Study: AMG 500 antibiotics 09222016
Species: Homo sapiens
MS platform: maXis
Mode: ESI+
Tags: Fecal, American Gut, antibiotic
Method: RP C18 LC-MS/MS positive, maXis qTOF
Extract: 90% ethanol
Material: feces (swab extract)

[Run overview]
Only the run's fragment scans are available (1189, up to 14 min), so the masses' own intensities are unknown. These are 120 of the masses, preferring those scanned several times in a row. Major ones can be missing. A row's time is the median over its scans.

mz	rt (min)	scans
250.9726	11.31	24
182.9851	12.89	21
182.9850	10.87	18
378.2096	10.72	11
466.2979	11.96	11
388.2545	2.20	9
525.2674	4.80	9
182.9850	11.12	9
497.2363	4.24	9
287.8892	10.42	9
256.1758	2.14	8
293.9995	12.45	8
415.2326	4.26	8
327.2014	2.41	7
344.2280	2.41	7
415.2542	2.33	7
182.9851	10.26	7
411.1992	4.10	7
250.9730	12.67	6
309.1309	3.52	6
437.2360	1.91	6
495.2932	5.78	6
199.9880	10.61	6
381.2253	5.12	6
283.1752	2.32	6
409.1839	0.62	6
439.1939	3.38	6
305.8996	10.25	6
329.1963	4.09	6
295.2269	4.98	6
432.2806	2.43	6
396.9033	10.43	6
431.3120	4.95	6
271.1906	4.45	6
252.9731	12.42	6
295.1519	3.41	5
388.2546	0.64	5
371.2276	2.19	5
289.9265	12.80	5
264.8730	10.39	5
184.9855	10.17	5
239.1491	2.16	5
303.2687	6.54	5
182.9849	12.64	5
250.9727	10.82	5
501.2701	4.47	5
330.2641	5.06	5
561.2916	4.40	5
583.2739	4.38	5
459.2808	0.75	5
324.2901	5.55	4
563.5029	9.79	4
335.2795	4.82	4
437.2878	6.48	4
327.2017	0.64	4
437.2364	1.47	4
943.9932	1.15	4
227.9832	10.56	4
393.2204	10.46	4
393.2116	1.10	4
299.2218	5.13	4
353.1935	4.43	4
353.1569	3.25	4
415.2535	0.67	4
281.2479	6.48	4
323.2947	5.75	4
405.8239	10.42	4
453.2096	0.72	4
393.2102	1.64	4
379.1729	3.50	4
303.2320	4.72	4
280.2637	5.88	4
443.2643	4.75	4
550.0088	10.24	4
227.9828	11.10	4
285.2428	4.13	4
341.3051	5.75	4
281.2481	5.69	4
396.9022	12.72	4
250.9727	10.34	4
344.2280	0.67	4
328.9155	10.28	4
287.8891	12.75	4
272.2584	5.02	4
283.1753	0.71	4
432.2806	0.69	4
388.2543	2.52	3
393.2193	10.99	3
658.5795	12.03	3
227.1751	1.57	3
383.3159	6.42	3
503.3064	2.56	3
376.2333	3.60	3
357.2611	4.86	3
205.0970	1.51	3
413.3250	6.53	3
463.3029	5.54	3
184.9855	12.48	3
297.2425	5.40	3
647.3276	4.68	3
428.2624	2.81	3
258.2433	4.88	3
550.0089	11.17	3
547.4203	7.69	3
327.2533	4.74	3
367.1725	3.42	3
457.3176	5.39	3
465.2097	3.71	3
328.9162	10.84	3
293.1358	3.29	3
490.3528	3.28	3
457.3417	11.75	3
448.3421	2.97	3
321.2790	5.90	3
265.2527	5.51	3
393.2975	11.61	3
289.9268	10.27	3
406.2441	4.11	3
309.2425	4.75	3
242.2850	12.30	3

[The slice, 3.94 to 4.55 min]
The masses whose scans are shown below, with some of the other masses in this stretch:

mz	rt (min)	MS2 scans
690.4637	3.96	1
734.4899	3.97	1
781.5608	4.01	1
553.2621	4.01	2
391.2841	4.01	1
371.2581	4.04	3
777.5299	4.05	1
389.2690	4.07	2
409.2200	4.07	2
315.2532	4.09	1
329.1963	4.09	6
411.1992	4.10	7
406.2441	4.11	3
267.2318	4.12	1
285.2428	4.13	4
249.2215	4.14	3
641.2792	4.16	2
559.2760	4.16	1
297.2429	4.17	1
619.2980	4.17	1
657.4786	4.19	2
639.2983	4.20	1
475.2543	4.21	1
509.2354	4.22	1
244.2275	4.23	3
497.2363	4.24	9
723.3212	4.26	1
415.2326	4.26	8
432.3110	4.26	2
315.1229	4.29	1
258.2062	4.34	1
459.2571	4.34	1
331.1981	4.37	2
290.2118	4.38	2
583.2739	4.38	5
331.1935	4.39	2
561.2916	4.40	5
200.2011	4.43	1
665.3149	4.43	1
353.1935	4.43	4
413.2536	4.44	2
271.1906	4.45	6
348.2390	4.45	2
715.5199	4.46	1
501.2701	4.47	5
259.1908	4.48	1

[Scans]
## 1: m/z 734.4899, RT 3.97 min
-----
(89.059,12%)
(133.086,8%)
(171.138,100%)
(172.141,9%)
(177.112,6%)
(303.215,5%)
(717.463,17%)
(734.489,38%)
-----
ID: Likely CCCCCCCC(=O)OCCOCCOCCOCCOCCOCCOCCOCCOCCOCCOCCOCCOCCO (C34H68O15, [M+NH4]+). Class: Fatty Acyls.
Possible structures for C34H68O15 [M+NH4]+ (probability):
CCCCCCCC(=O)OCCOCCOCCOCCOCCOCCOCCOCCOCCOCCOCCOCCOCCO, p=74%
CCCCC(CC)C(=O)OCCOCCOCCOCCOCCOCCOCCOCCOCCOCCOCCOCCOCCO, p=4%
something else, p=22%
Assigned peaks:
734.489 C34H72NO15+ (precursor)
717.463 C34H69O15+ loss of NH3
303.215 C16H31O5+ (piece *CCOCCOCCOCCOC(=O)CCCCCCC)
177.112 C8H17O4+ (piece *CCOCCOCCOCCO)
171.138 C10H19O2+ (piece *CCOC(=O)CCCCCCC)
133.086 C6H13O3+ (piece *CCOCCOCCO)
89.059 C4H9O2+ (piece *CCOCCO)

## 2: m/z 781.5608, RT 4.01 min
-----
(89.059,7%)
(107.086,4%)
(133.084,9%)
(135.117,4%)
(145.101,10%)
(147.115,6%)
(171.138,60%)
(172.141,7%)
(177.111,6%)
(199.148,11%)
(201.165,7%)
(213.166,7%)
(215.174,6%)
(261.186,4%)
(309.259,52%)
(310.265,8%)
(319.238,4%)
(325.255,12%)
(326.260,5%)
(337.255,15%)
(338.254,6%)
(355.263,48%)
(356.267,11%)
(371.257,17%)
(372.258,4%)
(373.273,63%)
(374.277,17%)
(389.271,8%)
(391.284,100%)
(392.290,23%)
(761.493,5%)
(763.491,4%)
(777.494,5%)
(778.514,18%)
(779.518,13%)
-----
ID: Ion formula C48H77O8+; adduct and structure open.

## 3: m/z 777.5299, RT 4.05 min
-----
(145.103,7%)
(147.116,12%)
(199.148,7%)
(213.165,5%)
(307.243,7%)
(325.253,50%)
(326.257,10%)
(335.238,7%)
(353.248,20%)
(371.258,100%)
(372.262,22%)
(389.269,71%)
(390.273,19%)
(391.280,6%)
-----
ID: Ion formula C48H73O8+; adduct and structure open.

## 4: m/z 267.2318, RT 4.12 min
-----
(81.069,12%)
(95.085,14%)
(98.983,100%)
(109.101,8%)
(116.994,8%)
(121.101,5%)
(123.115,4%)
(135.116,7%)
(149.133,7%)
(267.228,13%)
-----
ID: C17H31O2+; most likely C17H30O2 as [M+H]+. No structure assigned. Much of the strong signal is not assigned to this ion.

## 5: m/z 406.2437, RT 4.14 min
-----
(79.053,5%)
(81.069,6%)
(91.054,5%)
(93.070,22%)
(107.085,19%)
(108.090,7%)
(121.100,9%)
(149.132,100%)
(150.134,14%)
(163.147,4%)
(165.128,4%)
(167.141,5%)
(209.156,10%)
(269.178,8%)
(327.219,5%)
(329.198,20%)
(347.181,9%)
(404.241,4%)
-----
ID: C19H36NO8+; most likely C19H32O8 as [M+NH4]+. No structure assigned. A better scan would help confirm this.
Assigned peaks:
163.147 C12H19+
149.132 C11H17+
121.100 C9H13+
107.085 C8H11+
93.070 C7H9+
91.054 C7H7+
79.053 C6H7+

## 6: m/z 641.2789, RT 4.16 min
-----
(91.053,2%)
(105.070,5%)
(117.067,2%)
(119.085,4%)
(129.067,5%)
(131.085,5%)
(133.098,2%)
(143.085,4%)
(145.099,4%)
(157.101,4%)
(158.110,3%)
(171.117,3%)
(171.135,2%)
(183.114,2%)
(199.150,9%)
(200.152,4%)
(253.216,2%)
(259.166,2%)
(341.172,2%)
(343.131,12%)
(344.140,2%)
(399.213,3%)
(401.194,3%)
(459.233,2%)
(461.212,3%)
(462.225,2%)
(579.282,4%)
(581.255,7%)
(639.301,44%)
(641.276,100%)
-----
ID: Mass differences fit C2H4O2 to 581.255. Low-mass fragments fit 157.101 C12H13+, 143.085 C11H11+, 131.085 C10H11+, 119.085 C9H11+, 105.070 C8H9+.

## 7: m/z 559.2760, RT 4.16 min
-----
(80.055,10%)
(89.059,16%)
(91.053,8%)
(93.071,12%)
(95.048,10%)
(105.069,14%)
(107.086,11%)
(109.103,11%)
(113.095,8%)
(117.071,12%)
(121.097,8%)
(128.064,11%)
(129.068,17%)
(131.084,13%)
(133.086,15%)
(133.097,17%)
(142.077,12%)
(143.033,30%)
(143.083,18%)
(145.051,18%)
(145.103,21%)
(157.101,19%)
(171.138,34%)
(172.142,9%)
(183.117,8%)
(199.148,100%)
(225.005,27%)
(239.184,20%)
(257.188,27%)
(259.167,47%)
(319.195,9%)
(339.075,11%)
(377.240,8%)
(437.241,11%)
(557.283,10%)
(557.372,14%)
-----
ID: Low-mass fragments fit 157.101 C12H13+, 133.097 C5H13N2O2+, 121.097 C4H13N2O2+, 107.086 C8H11+.

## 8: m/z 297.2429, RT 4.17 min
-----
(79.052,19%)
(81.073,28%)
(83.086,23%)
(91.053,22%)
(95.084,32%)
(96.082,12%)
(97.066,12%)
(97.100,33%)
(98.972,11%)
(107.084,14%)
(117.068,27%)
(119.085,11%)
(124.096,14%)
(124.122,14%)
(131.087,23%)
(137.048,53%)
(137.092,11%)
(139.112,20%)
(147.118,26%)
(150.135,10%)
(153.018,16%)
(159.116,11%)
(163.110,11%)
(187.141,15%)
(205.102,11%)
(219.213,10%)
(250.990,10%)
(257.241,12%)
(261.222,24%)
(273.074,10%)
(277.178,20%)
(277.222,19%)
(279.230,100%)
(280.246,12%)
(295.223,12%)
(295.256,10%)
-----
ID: Ion formula C18H33O3+; adduct and structure open. Much of the strong signal is not assigned to this ion.

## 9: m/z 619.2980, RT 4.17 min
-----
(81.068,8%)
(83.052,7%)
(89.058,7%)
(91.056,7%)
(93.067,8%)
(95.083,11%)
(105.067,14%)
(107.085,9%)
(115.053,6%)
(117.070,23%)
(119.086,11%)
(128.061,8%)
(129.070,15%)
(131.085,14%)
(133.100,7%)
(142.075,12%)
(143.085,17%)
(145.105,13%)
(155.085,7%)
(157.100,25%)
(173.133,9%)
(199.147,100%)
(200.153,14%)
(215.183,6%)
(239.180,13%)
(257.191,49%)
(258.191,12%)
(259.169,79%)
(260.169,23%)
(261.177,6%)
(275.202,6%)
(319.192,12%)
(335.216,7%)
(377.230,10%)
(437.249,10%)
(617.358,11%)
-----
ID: Low-mass fragments fit 155.085 C12H11+, 143.085 C11H11+, 131.085 C10H11+, 117.070 C9H9+, 115.053 C9H7+, 107.085 C8H11+.

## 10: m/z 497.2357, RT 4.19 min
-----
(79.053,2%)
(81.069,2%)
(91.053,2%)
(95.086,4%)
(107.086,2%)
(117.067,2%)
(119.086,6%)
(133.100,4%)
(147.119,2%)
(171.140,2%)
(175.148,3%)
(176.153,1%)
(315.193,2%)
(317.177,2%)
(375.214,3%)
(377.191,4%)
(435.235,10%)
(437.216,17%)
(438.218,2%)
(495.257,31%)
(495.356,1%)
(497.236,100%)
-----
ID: Ion formula probably C23H38NaO10+.
Assigned peaks:
497.236 C23H38NaO10+ (precursor)
437.216 C23H33O8+
435.235 C22H36NaO7+ loss of CH2O3
377.191 C19H30NaO6+
375.214 C22H31O5+
175.148 C13H19+
133.100 C10H13+
119.086 C9H11+
107.086 C8H11+
95.086 C7H11+
81.069 C6H9+

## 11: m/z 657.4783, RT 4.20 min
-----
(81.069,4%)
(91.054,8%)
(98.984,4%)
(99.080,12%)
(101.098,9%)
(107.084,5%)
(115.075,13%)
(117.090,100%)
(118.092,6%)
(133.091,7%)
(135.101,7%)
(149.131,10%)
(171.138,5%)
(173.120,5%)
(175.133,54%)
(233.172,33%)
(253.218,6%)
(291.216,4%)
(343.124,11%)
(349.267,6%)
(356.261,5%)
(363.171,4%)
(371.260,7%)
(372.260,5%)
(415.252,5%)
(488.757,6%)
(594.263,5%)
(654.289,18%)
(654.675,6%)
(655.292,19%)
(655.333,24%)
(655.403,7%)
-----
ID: Likely PPG (11), CC(O)COC(C)COC(C)COC(C)COC(C)COC(C)COC(C)COC(C)COC(C)COC(C)COC(C)CO (C33H68O12, [M+H]+). Class: Organooxygen compounds. A better scan would help confirm this.
Possible structures for C33H68O12 [M+H]+ (probability):
PPG (11), CC(O)COC(C)COC(C)COC(C)COC(C)COC(C)COC(C)COC(C)COC(C)COC(C)COC(C)CO, p=78%
something else, p=22%
Assigned peaks:
415.252 C18H39O10+
291.216 C15H31O5+
175.133 C9H19O3+
171.138 C10H19O2+
149.131 C11H17+
135.101 C6H15O3+
117.090 C6H13O2+
115.075 C6H11O2+
99.080 C6H11O+
91.054 C7H7+

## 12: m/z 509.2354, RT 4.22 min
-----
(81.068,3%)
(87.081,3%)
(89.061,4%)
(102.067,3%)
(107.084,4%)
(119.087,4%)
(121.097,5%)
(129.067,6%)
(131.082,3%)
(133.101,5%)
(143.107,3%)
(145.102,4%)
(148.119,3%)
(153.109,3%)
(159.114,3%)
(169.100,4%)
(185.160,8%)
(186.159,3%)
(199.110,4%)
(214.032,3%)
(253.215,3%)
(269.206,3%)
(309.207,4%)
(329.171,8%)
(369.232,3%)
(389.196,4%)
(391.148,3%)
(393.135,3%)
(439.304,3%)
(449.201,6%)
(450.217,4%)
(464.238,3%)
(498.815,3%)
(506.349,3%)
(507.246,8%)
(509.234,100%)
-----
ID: Ion formula probably C24H38NaO10+.

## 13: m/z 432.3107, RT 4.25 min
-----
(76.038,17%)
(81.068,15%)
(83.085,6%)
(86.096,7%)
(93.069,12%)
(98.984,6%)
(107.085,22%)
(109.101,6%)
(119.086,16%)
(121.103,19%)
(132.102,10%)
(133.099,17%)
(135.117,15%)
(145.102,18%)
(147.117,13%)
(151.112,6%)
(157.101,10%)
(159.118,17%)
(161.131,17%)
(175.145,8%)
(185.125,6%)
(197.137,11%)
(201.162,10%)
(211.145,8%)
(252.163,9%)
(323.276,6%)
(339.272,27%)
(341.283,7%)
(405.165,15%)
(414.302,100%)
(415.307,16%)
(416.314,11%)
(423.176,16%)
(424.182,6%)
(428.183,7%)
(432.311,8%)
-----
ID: Ion formula C26H42NO4+; adduct and structure open.

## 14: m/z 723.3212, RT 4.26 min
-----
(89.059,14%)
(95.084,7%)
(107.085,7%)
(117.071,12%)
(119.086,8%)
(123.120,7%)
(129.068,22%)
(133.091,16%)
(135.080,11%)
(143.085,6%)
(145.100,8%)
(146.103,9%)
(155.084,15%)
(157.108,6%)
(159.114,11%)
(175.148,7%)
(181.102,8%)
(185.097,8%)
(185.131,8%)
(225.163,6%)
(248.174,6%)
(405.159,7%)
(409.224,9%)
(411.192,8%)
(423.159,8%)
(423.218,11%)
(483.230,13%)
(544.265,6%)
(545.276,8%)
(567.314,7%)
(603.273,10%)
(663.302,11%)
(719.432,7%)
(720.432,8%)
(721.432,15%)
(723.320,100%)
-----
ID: Low-mass fragments fit 157.108 C6H13N4O+, 143.085 C11H11+, 135.080 C9H11O+, 107.085 C8H11+, 89.059 C4H9O2+. Possible markers: 89.059 (polyethylene glycol unit).

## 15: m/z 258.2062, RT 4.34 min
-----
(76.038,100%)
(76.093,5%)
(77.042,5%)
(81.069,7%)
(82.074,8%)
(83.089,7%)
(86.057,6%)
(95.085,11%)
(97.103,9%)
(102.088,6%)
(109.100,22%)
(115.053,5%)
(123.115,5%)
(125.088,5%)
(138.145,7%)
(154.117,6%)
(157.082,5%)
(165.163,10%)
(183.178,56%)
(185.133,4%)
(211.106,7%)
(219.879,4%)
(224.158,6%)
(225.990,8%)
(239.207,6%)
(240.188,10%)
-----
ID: Ion formula C14H28NO3+; adduct and structure open. A better scan would help confirm this.

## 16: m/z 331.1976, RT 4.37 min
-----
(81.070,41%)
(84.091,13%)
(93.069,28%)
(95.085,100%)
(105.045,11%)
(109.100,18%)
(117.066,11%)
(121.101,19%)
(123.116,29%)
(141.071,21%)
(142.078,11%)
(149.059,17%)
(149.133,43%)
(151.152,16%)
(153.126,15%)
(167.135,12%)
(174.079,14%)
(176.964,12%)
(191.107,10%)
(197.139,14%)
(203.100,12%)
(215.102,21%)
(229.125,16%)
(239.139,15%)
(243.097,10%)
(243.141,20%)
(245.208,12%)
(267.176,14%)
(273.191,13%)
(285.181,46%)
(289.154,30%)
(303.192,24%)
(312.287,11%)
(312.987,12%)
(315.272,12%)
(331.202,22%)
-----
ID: Low-mass fragments fit 153.126 C10H17O+, 109.100 C8H13+, 105.045 C6H5N2+, 81.070 C6H9+.

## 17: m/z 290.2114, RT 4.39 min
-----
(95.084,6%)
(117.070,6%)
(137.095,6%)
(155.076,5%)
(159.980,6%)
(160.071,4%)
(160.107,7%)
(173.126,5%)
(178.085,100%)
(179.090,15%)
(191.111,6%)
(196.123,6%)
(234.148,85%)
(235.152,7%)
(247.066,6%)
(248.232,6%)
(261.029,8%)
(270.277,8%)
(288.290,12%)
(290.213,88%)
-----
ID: Tentative formulas, best first: C18H28NO2+ 0.46. Mass differences fit C4H8 to 234.148. Low-mass fragments fit 117.070 C9H9+.

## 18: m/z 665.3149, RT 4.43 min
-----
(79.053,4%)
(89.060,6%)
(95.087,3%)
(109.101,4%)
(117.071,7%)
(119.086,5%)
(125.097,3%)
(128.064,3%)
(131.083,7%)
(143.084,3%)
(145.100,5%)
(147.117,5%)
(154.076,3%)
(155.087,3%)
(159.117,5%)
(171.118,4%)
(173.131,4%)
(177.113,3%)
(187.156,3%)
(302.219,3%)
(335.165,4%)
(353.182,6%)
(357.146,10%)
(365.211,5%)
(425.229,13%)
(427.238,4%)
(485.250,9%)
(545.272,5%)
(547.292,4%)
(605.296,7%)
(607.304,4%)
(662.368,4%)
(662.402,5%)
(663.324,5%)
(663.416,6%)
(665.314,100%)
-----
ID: Ion formula probably C32H50NaO13+.

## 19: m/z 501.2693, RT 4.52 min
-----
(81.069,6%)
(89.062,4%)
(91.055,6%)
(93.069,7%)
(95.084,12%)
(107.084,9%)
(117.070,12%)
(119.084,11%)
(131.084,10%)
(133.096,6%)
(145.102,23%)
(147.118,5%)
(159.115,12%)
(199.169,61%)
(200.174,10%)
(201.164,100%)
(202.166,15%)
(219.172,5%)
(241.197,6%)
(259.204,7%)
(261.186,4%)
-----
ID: C25H41O10+; most likely C25H40O10 as [M+H]+. No structure assigned.
Assigned peaks:
259.204 C18H27O+
201.164 C15H21+
199.169 C12H23O2+
159.115 C12H15+
119.084 C9H11+
117.070 C9H9+
93.069 C7H9+
81.069 C6H9+

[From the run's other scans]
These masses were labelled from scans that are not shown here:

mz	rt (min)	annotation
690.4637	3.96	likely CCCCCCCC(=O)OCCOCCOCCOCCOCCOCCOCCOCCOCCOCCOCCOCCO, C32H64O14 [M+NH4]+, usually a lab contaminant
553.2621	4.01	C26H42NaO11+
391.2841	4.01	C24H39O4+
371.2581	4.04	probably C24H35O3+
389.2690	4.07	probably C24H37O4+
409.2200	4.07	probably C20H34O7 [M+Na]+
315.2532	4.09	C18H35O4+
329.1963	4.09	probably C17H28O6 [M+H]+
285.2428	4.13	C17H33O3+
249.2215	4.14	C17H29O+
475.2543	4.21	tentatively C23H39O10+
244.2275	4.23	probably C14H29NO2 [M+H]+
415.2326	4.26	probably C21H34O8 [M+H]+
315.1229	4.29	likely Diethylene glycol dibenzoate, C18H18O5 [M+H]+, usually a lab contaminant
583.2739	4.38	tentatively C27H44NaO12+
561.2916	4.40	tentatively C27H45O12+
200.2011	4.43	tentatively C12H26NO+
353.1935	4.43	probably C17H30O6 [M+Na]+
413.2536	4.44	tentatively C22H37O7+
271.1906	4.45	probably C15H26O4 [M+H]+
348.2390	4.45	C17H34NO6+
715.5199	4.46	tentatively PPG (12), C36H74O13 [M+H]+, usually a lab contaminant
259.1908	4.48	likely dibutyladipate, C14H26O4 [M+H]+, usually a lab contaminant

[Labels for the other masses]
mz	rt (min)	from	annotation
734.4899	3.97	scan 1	likely CCCCCCCC(=O)OCCOCCOCCOCCOCCOCCOCCOCCOCCOCCOCCOCCOCCO, C34H68O15 [M+NH4]+, usually a lab contaminant
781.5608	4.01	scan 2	probably C48H77O8+
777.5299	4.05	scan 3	probably C48H73O8+
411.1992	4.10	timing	probably [M+Na]+ of the molecule that gives 406.2441 (C19H32O8)
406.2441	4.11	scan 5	probably C19H32O8 [M+NH4]+
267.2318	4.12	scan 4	probably C17H30O2 [M+H]+ (the spectrum may be mixed)
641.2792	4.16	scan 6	not assigned
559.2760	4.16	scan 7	not assigned
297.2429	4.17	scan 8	probably C18H33O3+ (the spectrum may be mixed)
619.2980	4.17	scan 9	not assigned
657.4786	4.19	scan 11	likely PPG (11), C33H68O12 [M+H]+, usually a lab contaminant
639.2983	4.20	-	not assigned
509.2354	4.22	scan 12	tentatively C24H38NaO10+
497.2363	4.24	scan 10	tentatively C23H38NaO10+
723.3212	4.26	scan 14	not assigned
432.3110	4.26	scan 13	probably C26H42NO4+
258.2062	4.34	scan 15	probably C14H28NO3+
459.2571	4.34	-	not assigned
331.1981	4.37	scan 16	not assigned
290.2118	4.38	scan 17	not assigned
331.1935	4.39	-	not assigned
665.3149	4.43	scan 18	tentatively C32H50NaO13+
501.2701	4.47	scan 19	probably C25H40O10 [M+H]+

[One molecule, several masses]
- At 4.11 min, 2 masses probably come from one molecule, C19H32O8: 406.2441 [M+NH4]+ and 411.1992 [M+Na]+.